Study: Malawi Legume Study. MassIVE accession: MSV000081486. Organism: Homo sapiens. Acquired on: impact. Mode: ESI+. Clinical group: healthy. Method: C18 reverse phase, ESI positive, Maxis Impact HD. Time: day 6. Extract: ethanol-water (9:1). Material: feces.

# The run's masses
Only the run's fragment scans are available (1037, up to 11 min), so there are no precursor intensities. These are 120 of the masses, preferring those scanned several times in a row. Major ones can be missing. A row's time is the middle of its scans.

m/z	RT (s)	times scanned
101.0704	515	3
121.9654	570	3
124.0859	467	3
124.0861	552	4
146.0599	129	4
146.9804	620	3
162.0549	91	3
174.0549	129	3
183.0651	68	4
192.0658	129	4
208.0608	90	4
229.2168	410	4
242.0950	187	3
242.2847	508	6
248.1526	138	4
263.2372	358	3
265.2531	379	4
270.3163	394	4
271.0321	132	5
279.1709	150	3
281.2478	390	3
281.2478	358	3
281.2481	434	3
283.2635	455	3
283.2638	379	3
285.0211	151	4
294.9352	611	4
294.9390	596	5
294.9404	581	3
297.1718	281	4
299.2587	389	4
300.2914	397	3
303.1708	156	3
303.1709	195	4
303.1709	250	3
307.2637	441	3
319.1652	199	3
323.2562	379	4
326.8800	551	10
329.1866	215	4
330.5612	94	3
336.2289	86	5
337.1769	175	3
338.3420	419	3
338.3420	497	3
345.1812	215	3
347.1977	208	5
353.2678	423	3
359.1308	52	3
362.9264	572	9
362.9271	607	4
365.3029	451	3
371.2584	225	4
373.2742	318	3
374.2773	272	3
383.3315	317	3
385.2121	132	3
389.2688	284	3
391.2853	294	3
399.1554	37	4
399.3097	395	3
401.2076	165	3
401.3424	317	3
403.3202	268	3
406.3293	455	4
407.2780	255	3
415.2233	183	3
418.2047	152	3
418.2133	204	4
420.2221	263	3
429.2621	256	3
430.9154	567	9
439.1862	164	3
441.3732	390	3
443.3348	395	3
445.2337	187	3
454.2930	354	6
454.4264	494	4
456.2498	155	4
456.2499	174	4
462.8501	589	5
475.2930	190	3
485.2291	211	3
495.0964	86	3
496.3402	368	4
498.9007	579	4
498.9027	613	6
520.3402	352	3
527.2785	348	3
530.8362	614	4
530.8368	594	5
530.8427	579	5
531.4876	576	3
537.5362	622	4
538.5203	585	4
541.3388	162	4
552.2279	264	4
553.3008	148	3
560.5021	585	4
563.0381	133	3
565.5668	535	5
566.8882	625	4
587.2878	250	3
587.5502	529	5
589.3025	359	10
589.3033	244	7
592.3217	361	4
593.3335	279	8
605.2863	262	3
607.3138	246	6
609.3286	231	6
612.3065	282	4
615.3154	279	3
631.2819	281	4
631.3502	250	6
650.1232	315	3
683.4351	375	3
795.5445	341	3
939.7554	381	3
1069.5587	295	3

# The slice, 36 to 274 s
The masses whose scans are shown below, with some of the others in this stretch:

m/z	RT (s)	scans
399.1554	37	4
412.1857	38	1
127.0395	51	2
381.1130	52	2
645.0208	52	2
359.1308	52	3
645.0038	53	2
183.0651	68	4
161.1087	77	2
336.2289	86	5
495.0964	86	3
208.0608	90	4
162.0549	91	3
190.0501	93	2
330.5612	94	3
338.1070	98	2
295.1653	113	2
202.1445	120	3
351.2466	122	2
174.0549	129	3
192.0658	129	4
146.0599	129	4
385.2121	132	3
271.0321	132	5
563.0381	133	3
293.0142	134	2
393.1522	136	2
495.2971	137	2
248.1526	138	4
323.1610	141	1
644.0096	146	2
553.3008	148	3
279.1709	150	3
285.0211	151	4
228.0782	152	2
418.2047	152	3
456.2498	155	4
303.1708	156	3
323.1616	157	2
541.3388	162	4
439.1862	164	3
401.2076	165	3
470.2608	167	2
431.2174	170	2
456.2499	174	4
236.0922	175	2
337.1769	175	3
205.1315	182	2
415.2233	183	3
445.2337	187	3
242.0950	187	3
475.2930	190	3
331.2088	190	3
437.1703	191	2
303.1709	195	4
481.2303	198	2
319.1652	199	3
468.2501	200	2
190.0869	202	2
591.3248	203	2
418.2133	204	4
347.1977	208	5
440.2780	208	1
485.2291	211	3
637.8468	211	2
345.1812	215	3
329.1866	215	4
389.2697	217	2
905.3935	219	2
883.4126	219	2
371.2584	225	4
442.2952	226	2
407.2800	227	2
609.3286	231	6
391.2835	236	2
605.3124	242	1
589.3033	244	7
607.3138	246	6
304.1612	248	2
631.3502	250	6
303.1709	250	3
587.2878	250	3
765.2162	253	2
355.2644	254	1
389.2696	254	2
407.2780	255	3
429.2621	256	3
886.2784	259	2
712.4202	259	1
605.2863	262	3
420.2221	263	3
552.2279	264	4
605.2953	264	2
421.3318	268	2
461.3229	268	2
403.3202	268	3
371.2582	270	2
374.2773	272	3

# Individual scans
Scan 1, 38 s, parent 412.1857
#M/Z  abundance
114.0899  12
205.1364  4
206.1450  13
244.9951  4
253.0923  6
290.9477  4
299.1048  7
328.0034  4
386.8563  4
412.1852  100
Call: Tentative composition C20H27N3NaO5+. Another ion of the same compound would help confirm this.

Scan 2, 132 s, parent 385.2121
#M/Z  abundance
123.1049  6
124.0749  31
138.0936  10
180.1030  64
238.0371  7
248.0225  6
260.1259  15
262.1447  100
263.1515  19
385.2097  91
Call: Tentative composition C22H29N2O4+.
Peaks: m/z 124.0749 C7H10NO+; m/z 180.1030 C10H14NO2+; m/z 262.1447 C15H20NO3+ (C7H9NO lost); m/z 385.2097 C22H29N2O4+ (precursor)

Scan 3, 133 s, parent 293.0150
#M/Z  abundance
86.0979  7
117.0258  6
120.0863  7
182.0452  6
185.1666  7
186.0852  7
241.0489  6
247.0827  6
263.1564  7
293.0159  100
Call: Tentative composition C9H10N4NaO2S2+. This scan alone may not settle the call.

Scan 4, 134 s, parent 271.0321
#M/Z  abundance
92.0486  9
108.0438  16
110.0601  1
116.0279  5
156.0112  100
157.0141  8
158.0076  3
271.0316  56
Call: Putatively sulfamethizole (C9H10N4O2S2, [M+H]+): Cc1nnc(NS(=O)(=O)c2ccc(N)cc2)s1. Belongs to Benzene and substituted derivatives.
Peaks: m/z 92.0486 C6H6N+ (piece *c1ccc(N)cc1); m/z 108.0438 C6H6NO+ (C3H5N3OS2 lost); m/z 116.0279 C3H6N3S+ (C6H5NO2S lost); m/z 156.0112 C6H6NO2S+ (piece *S(=O)(=O)c1ccc(N)cc1); m/z 271.0316 C9H11N4O2S2+ (precursor)

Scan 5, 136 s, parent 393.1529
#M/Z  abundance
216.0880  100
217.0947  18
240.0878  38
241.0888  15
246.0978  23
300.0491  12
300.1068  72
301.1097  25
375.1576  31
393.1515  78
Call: Ion C16H21N6O6+, likely [M+H]+ of C16H20N6O6; structure open. This scan alone may not settle the call.
Possible structures for C16H20N6O6 [M+H]+ (probability): COC(=O)NC(C(=O)OC)C(O)Cc1c(C)nc2n(C)c3nc[nH]c3c(=O)n12: 0.28; other: 0.72

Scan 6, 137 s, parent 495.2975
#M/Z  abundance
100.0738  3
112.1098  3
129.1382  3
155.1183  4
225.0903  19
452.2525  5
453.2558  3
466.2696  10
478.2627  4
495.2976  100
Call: Ion C28H39N4O4+, likely [M+H]+ of C28H38N4O4; structure open. This scan alone may not settle the call.
Peaks: m/z 129.1382 C7H17N2+; m/z 155.1183 C8H15N2O+; m/z 225.0903 C15H13O2+; m/z 452.2525 C26H34N3O4+ (C2H5N lost); m/z 466.2696 C27H36N3O4+ (CH3N lost); m/z 495.2976 C28H39N4O4+ (precursor)

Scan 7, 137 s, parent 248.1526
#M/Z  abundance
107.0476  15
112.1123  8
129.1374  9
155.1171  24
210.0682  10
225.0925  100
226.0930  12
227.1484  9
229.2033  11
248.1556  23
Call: Small ions: 129.1374 C7H17N2+, 112.1123 C7H14N+.

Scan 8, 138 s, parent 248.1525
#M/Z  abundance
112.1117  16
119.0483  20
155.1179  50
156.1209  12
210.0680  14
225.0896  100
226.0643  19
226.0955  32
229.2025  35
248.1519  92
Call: Small ions: 112.1117 C7H14N+.

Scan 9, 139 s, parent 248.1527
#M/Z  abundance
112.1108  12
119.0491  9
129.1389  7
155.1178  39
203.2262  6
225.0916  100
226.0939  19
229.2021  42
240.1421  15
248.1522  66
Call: Small ions: 129.1389 C7H17N2+, 112.1108 C7H14N+.

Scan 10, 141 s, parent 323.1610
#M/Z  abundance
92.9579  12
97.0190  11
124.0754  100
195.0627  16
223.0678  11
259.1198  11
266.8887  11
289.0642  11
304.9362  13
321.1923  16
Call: Tentative composition C16H23N2O5+. This scan alone may not settle the call.

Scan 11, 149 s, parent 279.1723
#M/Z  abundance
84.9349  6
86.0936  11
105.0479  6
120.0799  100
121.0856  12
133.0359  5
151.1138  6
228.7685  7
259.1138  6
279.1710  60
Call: Tentatively Phenylalanylisoleucine, CCC(C)C(NC(=O)C(N)Cc1ccccc1)C(=O)O or a related isomer (C15H22N2O3, [M+H]+). Class: Carboxylic acids and derivatives.
Peaks: m/z 120.0799 C8H10N+ (C7H13NO3 lost); m/z 279.1710 C15H23N2O3+ (precursor)

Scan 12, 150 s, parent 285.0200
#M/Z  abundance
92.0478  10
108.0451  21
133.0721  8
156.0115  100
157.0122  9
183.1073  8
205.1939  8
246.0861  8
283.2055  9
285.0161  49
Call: [M+H]+ of C10H9ClN4O2S; best candidate, uncertain: Sulfachloropyridazine, Nc1ccc(S(=O)(=O)Nc2ccc(Cl)nn2)cc1. Class: Benzene and substituted derivatives.
Peaks: m/z 108.0451 C6H6NO+ (C4H4ClN3OS lost); m/z 156.0115 C6H6NO2S+ (C4H4ClN3 lost)
Possible structures for C10H9ClN4O2S [M+H]+ (probability): Sulfachloropyridazine, Nc1ccc(S(=O)(=O)Nc2ccc(Cl)nn2)cc1: 0.58; Sulfaclozine, Nc1ccc(S(=O)(=O)Nc2cncc(Cl)n2)cc1: 0.35; sulfachlorpyrazine, Nc1ccc(S(=O)(=O)Nc2cnc(Cl)cn2)cc1: 0.03; other: 0.04

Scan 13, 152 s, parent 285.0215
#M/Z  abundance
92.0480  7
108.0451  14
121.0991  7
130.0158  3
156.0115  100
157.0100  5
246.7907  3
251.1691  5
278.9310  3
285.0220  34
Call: [M+H]+ of C10H9ClN4O2S; best candidate, uncertain: Sulfachloropyridazine, Nc1ccc(S(=O)(=O)Nc2ccc(Cl)nn2)cc1. Class: Benzene and substituted derivatives. This scan alone may not settle the call.
Peaks: m/z 108.0451 C6H6NO+ (C4H4ClN3OS lost); m/z 156.0115 C6H6NO2S+ (C4H4ClN3 lost); m/z 285.0220 C10H10ClN4O2S+ (precursor)
Possible structures for C10H9ClN4O2S [M+H]+ (probability): Sulfachloropyridazine, Nc1ccc(S(=O)(=O)Nc2ccc(Cl)nn2)cc1: 0.54; Sulfaclozine, Nc1ccc(S(=O)(=O)Nc2cncc(Cl)n2)cc1: 0.33; sulfachlorpyrazine, Nc1ccc(S(=O)(=O)Nc2cnc(Cl)cn2)cc1: 0.03; other: 0.10

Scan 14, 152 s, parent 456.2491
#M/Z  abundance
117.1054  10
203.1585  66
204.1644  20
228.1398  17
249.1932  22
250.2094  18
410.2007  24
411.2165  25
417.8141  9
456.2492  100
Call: Tentative composition C25H34N3O5+. This scan alone may not settle the call.

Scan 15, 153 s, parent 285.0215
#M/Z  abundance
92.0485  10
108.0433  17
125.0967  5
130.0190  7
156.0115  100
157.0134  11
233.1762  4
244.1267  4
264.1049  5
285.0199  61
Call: [M+H]+ of C10H9ClN4O2S; best candidate, uncertain: Sulfachloropyridazine, Nc1ccc(S(=O)(=O)Nc2ccc(Cl)nn2)cc1. Class: Benzene and substituted derivatives. This scan alone may not settle the call.
Peaks: m/z 92.0485 C6H6N+ (C4H4ClN3O2S lost); m/z 156.0115 C6H6NO2S+ (C4H4ClN3 lost); m/z 285.0199 C10H10ClN4O2S+ (precursor)
Possible structures for C10H9ClN4O2S [M+H]+ (probability): Sulfachloropyridazine, Nc1ccc(S(=O)(=O)Nc2ccc(Cl)nn2)cc1: 0.54; Sulfaclozine, Nc1ccc(S(=O)(=O)Nc2cncc(Cl)n2)cc1: 0.23; other: 0.23

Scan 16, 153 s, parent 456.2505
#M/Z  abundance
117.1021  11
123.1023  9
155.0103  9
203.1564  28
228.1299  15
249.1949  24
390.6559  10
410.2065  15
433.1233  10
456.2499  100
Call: Tentative composition C25H34N3O5+. This scan alone may not settle the call.

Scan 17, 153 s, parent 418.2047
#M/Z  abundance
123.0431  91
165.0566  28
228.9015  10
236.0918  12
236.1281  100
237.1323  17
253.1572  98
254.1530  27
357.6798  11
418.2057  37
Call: Tentative formulas, best first: C23H32NO4S+ 0.40.

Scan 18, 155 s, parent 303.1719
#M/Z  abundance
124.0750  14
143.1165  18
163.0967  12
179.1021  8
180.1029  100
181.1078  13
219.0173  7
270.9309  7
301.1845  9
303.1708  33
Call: Ion C17H23N2O3+, likely [M+H]+ of C17H22N2O3; structure open. This scan alone may not settle the call.
Peaks: m/z 124.0750 C7H10NO+ (C10H13NO2 lost); m/z 180.1029 C10H14NO2+ (C7H9NO lost); m/z 303.1708 C17H23N2O3+ (precursor)

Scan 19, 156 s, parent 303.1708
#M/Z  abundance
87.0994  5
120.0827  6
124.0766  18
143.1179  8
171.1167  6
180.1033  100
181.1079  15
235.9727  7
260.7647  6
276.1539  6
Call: Ion C17H23N2O3+, likely [M+H]+ of C17H22N2O3; structure open.
Peaks: m/z 124.0766 C7H10NO+ (C10H13NO2 lost); m/z 143.1179 C7H15N2O+ (C10H8O2 lost); m/z 171.1167 C13H15+ (C4H8N2O3 lost); m/z 180.1033 C10H14NO2+ (C7H9NO lost)

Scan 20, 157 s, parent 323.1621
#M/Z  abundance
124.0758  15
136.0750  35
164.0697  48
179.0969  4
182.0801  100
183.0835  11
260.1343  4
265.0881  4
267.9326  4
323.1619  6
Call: Tentative composition C16H23N2O5+.
Peaks: m/z 124.0758 C7H10NO+ (C9H13NO4 lost); m/z 136.0750 C8H10NO+ (C8H13NO4 lost); m/z 164.0697 C9H10NO2+ (C7H13NO3 lost); m/z 182.0801 C9H12NO3+ (C7H11NO2 lost); m/z 323.1619 C16H23N2O5+ (precursor)

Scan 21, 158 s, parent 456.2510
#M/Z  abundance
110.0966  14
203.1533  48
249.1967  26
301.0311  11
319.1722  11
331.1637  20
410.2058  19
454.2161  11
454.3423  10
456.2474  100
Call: Tentative composition C25H34N3O5+. This scan alone may not settle the call.
Peaks: m/z 110.0966 C7H12N+; m/z 203.1533 C13H19N2+; m/z 249.1967 C15H25N2O+; m/z 331.1637 C18H23N2O4+ (C7H11NO lost); m/z 410.2058 C23H28N3O4+ (C2H6O lost); m/z 456.2474 C25H34N3O5+ (precursor)

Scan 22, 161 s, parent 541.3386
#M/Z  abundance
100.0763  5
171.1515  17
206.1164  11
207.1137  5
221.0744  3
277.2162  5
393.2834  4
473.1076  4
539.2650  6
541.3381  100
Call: Tentative composition C30H45N4O5+. This scan alone may not settle the call.

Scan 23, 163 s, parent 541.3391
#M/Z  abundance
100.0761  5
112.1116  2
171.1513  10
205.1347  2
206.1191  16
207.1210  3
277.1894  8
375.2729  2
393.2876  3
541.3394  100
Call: Tentative composition C30H45N4O5+. This scan alone may not settle the call.
Peaks: m/z 100.0761 C5H10NO+; m/z 112.1116 C7H14N+; m/z 205.1347 C12H17N2O+; m/z 206.1191 C12H16NO2+; m/z 541.3394 C30H45N4O5+ (precursor)

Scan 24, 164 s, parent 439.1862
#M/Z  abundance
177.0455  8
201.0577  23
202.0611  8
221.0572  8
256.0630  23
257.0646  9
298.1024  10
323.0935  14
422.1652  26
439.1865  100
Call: The ion is C24H27N2O6+. This scan alone may not settle the call.

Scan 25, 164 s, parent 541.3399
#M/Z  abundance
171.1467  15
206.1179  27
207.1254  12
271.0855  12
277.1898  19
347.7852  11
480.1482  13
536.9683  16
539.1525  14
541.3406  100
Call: Tentative composition C30H45N4O5+. This scan alone may not settle the call.

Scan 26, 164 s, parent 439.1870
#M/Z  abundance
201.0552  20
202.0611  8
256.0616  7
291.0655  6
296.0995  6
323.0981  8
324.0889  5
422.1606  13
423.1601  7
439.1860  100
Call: Ion C24H27N2O6+, likely [M+H]+ of C24H26N2O6; structure open. This scan alone may not settle the call.
Peaks: m/z 201.0552 C12H9O3+; m/z 256.0616 C14H10NO4+ (C10H17NO2 lost); m/z 291.0655 C18H11O4+ (C6H16N2O2 lost); m/z 422.1606 C24H24NO6+ (NH3 lost); m/z 439.1860 C24H27N2O6+ (precursor)

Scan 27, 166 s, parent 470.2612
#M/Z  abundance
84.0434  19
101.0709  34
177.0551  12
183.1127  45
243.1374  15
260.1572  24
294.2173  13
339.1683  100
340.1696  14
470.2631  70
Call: Ion C26H36N3O5+, likely [M+H]+ of C26H35N3O5; structure open. This scan alone may not settle the call.
Peaks: m/z 84.0434 C4H6NO+; m/z 101.0709 C4H9N2O+; m/z 177.0551 C10H9O3+; m/z 183.1127 C9H15N2O2+; m/z 243.1374 C16H19O2+; m/z 294.2173 C16H28N3O2+ (C10H8O3 lost); m/z 339.1683 C20H23N2O3+ (C6H13NO2 lost); m/z 470.2631 C26H36N3O5+ (precursor)
Possible structures for C26H35N3O5 [M+H]+ (probability): COc1cc(C=CC(=O)NCCCCNCCCNC(=O)CCc2ccc(O)cc2)ccc1O (in silico): 0.11; COc1cc(C=CC(=O)NCCCNCCCCNC(=O)CCc2ccc(O)cc2)ccc1O (in silico): 0.06; other: 0.83

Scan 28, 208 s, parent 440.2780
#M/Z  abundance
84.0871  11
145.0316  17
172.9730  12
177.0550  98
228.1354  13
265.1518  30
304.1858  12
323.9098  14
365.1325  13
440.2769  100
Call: Tentative formulas, best first: C20H43NO7P+ 0.12.

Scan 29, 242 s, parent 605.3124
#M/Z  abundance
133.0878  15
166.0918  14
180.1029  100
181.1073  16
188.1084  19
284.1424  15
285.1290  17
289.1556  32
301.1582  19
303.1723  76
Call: Not annotated.

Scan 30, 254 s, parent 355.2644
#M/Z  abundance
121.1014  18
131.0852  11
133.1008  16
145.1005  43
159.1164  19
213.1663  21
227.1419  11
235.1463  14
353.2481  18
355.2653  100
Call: Tentative composition C24H35O2+.

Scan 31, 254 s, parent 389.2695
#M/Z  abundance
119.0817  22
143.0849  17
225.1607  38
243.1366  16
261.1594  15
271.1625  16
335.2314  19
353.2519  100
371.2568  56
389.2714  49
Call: The ion is C24H37O4+. Some main peaks are unassigned, so the spectrum may be mixed.

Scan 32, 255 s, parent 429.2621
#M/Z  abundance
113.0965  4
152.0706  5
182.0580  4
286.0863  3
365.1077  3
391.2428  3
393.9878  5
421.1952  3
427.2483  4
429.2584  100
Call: Tentative composition C24H38NaO5+. This scan alone may not settle the call.

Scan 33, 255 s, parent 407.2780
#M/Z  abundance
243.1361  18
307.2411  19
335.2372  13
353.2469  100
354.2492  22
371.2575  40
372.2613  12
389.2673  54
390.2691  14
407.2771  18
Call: Level 3: C24H38O5 | [M+H]+ | 3-alpha-7-beta-12-keto or isomer | C(=O)(O)CCC(C)C1CCC2C3C(O)CC4CC(O)CCC4(C)C3CC(=O)C12C The isomer 7-Ketodeoxycholic acid (CC(CCC(=O)O)C1CCC2C3C(=O)CC4CC(O)CCC4(C)C3CC(O)C12C) fits about as well. Class: Lipids and lipid-like molecules / Steroids and steroid derivatives.
Peaks: m/z 307.2411 C23H31+; m/z 335.2372 C24H31O+; m/z 353.2469 C24H33O2+ (3 H2O lost); m/z 371.2575 C24H35O3+ (2 H2O lost); m/z 389.2673 C24H37O4+ (H2O lost); m/z 407.2771 C24H39O5+ (precursor)

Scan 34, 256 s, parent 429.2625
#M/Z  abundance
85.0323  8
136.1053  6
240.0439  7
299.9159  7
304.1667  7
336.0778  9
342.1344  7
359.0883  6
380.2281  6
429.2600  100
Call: Appears at about the same time as scan 33, and the two masses fit one molecule, C24H38O5, as [M+H]+ there and [M+Na]+ here. The ion is then C24H38NaO5+.

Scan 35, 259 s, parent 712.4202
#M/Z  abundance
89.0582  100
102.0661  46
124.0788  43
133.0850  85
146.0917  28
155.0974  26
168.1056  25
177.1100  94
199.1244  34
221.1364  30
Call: Small ions: 146.0917 C5H12N3O2+.

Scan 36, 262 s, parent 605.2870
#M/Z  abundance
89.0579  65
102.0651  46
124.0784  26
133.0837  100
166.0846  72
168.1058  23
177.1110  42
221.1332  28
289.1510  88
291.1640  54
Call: Small ions: 102.0651 C3H8N3O+.

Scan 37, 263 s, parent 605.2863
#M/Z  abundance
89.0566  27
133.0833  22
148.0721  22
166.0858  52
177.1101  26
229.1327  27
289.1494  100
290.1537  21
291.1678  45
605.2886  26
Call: Unassigned.

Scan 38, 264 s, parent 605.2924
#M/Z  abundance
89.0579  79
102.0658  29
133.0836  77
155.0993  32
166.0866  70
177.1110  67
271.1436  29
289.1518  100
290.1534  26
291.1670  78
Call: Ion C33H41N4O7+, likely [M+H]+ of C33H40N4O7; structure open. This scan alone may not settle the call.
Peaks: m/z 102.0658 C3H8N3O+; m/z 166.0866 C9H12NO2+; m/z 271.1436 C16H19N2O2+; m/z 289.1518 C11H21N4O5+; m/z 291.1670 C11H23N4O5+

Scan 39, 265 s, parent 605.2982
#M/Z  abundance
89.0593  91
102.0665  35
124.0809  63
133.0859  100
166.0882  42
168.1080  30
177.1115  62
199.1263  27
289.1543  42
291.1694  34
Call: Ion C33H41N4O7+, likely [M+H]+ of C33H40N4O7; structure open. This scan alone may not settle the call.
Peaks: m/z 102.0665 C3H8N3O+; m/z 289.1543 C16H21N2O3+; m/z 291.1694 C16H23N2O3+

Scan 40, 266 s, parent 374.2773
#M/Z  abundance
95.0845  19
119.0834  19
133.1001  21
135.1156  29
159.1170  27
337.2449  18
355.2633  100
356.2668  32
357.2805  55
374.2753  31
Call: Small ions: 159.1170 C12H15+.

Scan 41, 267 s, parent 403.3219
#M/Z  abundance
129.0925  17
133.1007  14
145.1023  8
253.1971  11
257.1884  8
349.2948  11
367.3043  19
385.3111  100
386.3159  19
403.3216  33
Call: Tentatively CC(CCC(O)CCO)C1CCC2C3C(O)CC4CC(O)CCC4(C)C3CC(O)C12C or a related isomer (C26H46O5, [M+H-2H2O]+). Class: Steroids and steroid derivatives.
Peaks: m/z 133.1007 C10H13+; m/z 145.1023 C11H13+; m/z 257.1884 C18H25O+ (C8H18O2 lost); m/z 385.3111 C26H41O2+ (H2O lost); m/z 403.3216 C26H43O3+ (precursor)

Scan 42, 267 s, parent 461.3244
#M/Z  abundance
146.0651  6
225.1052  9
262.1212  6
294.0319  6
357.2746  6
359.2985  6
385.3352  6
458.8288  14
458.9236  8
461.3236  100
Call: Tentative composition C28H45O5+. This scan alone may not settle the call.

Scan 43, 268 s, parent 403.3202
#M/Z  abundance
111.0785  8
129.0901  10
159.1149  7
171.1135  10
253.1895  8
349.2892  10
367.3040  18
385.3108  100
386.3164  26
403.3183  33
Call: The ion is C26H43O3+. This scan alone may not settle the call.
Peaks: m/z 129.0901 C7H13O2+; m/z 349.2892 C26H37+ (3 H2O lost); m/z 385.3108 C26H41O2+ (H2O lost); m/z 403.3183 C26H43O3+ (precursor)

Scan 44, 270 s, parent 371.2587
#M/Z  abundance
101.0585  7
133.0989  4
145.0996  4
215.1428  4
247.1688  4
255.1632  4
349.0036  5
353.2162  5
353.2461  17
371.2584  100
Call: The ion is C24H35O3+.

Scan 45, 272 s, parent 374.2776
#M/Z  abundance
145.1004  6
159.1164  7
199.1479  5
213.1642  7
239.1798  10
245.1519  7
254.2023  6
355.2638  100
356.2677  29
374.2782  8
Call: Tentative formulas, best first: C22H36N3O2+ 0.66. Top candidate: [M+H]+ of C22H35N3O2. Assuming C22H36N3O2+: assigned ions: 239.1798 C18H23+, 213.1642 C16H21+, 199.1479 C15H19+, 159.1164 C12H15+, 145.1004 C11H13+.

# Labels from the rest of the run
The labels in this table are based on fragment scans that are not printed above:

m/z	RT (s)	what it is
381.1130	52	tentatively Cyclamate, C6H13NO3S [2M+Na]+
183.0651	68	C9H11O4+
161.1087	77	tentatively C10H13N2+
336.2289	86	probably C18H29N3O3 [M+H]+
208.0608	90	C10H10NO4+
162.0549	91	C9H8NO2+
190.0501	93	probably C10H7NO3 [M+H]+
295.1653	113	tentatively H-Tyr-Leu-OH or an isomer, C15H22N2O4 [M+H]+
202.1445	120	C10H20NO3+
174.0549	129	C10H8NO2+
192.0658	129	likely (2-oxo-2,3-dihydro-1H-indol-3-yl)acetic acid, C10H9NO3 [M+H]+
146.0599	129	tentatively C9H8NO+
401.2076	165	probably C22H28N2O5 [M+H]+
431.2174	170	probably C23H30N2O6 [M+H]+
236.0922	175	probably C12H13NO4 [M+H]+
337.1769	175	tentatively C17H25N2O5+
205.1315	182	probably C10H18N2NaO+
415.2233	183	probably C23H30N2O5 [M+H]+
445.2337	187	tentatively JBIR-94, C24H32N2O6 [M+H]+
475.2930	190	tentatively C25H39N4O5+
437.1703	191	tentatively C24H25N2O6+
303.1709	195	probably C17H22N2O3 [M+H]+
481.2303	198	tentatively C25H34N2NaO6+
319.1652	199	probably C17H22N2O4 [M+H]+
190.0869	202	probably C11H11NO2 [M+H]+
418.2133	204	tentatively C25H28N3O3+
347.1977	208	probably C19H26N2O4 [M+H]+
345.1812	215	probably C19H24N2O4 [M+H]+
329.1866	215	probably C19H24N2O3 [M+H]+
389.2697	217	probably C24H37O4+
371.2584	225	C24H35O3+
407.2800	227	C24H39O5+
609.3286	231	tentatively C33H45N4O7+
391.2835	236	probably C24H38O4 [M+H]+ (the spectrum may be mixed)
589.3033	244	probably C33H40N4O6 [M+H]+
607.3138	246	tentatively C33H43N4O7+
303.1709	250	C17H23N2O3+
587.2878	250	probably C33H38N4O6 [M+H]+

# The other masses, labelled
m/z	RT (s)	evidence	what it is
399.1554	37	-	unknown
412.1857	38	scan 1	tentatively C20H27N3NaO5+
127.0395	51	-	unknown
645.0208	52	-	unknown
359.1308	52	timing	probably [2M+H]+ of the molecule that gives 381.1130 (tentatively Cyclamate)
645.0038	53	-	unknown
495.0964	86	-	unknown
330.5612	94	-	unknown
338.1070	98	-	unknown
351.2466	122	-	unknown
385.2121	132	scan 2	tentatively C22H29N2O4+
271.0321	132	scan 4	putatively sulfamethizole, C9H10N4O2S2 [M+H]+, often an added standard
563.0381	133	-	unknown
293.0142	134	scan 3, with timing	probably [M+Na]+ of the molecule that gives 271.0321 (putatively sulfamethizole), often an added standard
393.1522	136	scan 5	probably C16H20N6O6 [M+H]+
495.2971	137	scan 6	probably C28H38N4O4 [M+H]+
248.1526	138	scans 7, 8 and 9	unknown
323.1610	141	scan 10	tentatively C16H23N2O5+
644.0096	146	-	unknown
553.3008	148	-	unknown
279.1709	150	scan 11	tentatively Phenylalanylisoleucine or an isomer, C15H22N2O3 [M+H]+
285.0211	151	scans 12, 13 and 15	tentatively Sulfachloropyridazine, C10H9ClN4O2S [M+H]+, often an added standard
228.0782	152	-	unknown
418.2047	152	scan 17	unknown
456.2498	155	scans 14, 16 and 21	tentatively C25H34N3O5+
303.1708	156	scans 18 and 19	probably C17H22N2O3 [M+H]+
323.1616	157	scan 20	tentatively C16H23N2O5+
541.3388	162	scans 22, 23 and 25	tentatively C30H45N4O5+
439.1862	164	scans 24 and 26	probably C24H26N2O6 [M+H]+
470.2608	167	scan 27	probably C26H35N3O5 [M+H]+
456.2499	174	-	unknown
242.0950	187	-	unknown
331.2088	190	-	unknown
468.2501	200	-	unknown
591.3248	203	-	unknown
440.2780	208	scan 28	unknown
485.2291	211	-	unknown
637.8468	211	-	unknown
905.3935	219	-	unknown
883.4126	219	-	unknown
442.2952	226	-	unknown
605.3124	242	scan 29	unknown
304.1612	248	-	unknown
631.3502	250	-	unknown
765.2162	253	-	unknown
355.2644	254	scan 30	tentatively C24H35O2+
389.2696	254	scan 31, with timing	probably [M+H-H2O]+ of the molecule that gives 407.2780 (tentatively 3-alpha-7-beta-12-keto or an isomer)
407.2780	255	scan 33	tentatively 3-alpha-7-beta-12-keto or an isomer, C24H38O5 [M+H]+
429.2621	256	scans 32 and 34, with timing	probably [M+Na]+ of the molecule that gives 407.2780 (tentatively 3-alpha-7-beta-12-keto or an isomer)
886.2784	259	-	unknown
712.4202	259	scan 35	unknown
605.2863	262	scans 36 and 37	unknown
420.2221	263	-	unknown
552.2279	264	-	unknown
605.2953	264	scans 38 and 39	probably C33H40N4O7 [M+H]+
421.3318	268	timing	probably [M+H-H2O]+ of the molecule that gives 403.3202 (C26H46O5)
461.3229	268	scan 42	tentatively C28H45O5+
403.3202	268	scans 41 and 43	tentatively CC(CCC(O)CCO)C1CCC2C3C(O)CC4CC(O)CCC4(C)C3CC(O)C12C or an isomer, C26H46O5 [M+H-2H2O]+
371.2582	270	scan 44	probably C24H35O3+
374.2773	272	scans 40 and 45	unknown

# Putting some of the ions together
- At 52 s, 2 masses probably come from one molecule, tentatively Cyclamate (C6H13NO3S): 381.1130 [2M+Na]+ and 359.1308 [2M+H]+.
- At 132 s, 2 masses probably come from one molecule, putatively sulfamethizole (C9H10N4O2S2), often an added standard: 271.0321 [M+H]+ and 293.0142 [M+Na]+.
- At 255 s, 3 masses probably come from one molecule, tentatively 3-alpha-7-beta-12-keto or an isomer (C24H38O5): 407.2780 [M+H]+, 429.2621 [M+Na]+ and 389.2696 [M+H-H2O]+.
- At 268 s, 2 masses probably come from one molecule, tentatively CC(CCC(O)CCO)C1CCC2C3C(O)CC4CC(O)CCC4(C)C3CC(O)C12C or an isomer (C26H46O5): 403.3202 [M+H-2H2O]+ and 421.3318 [M+H-H2O]+.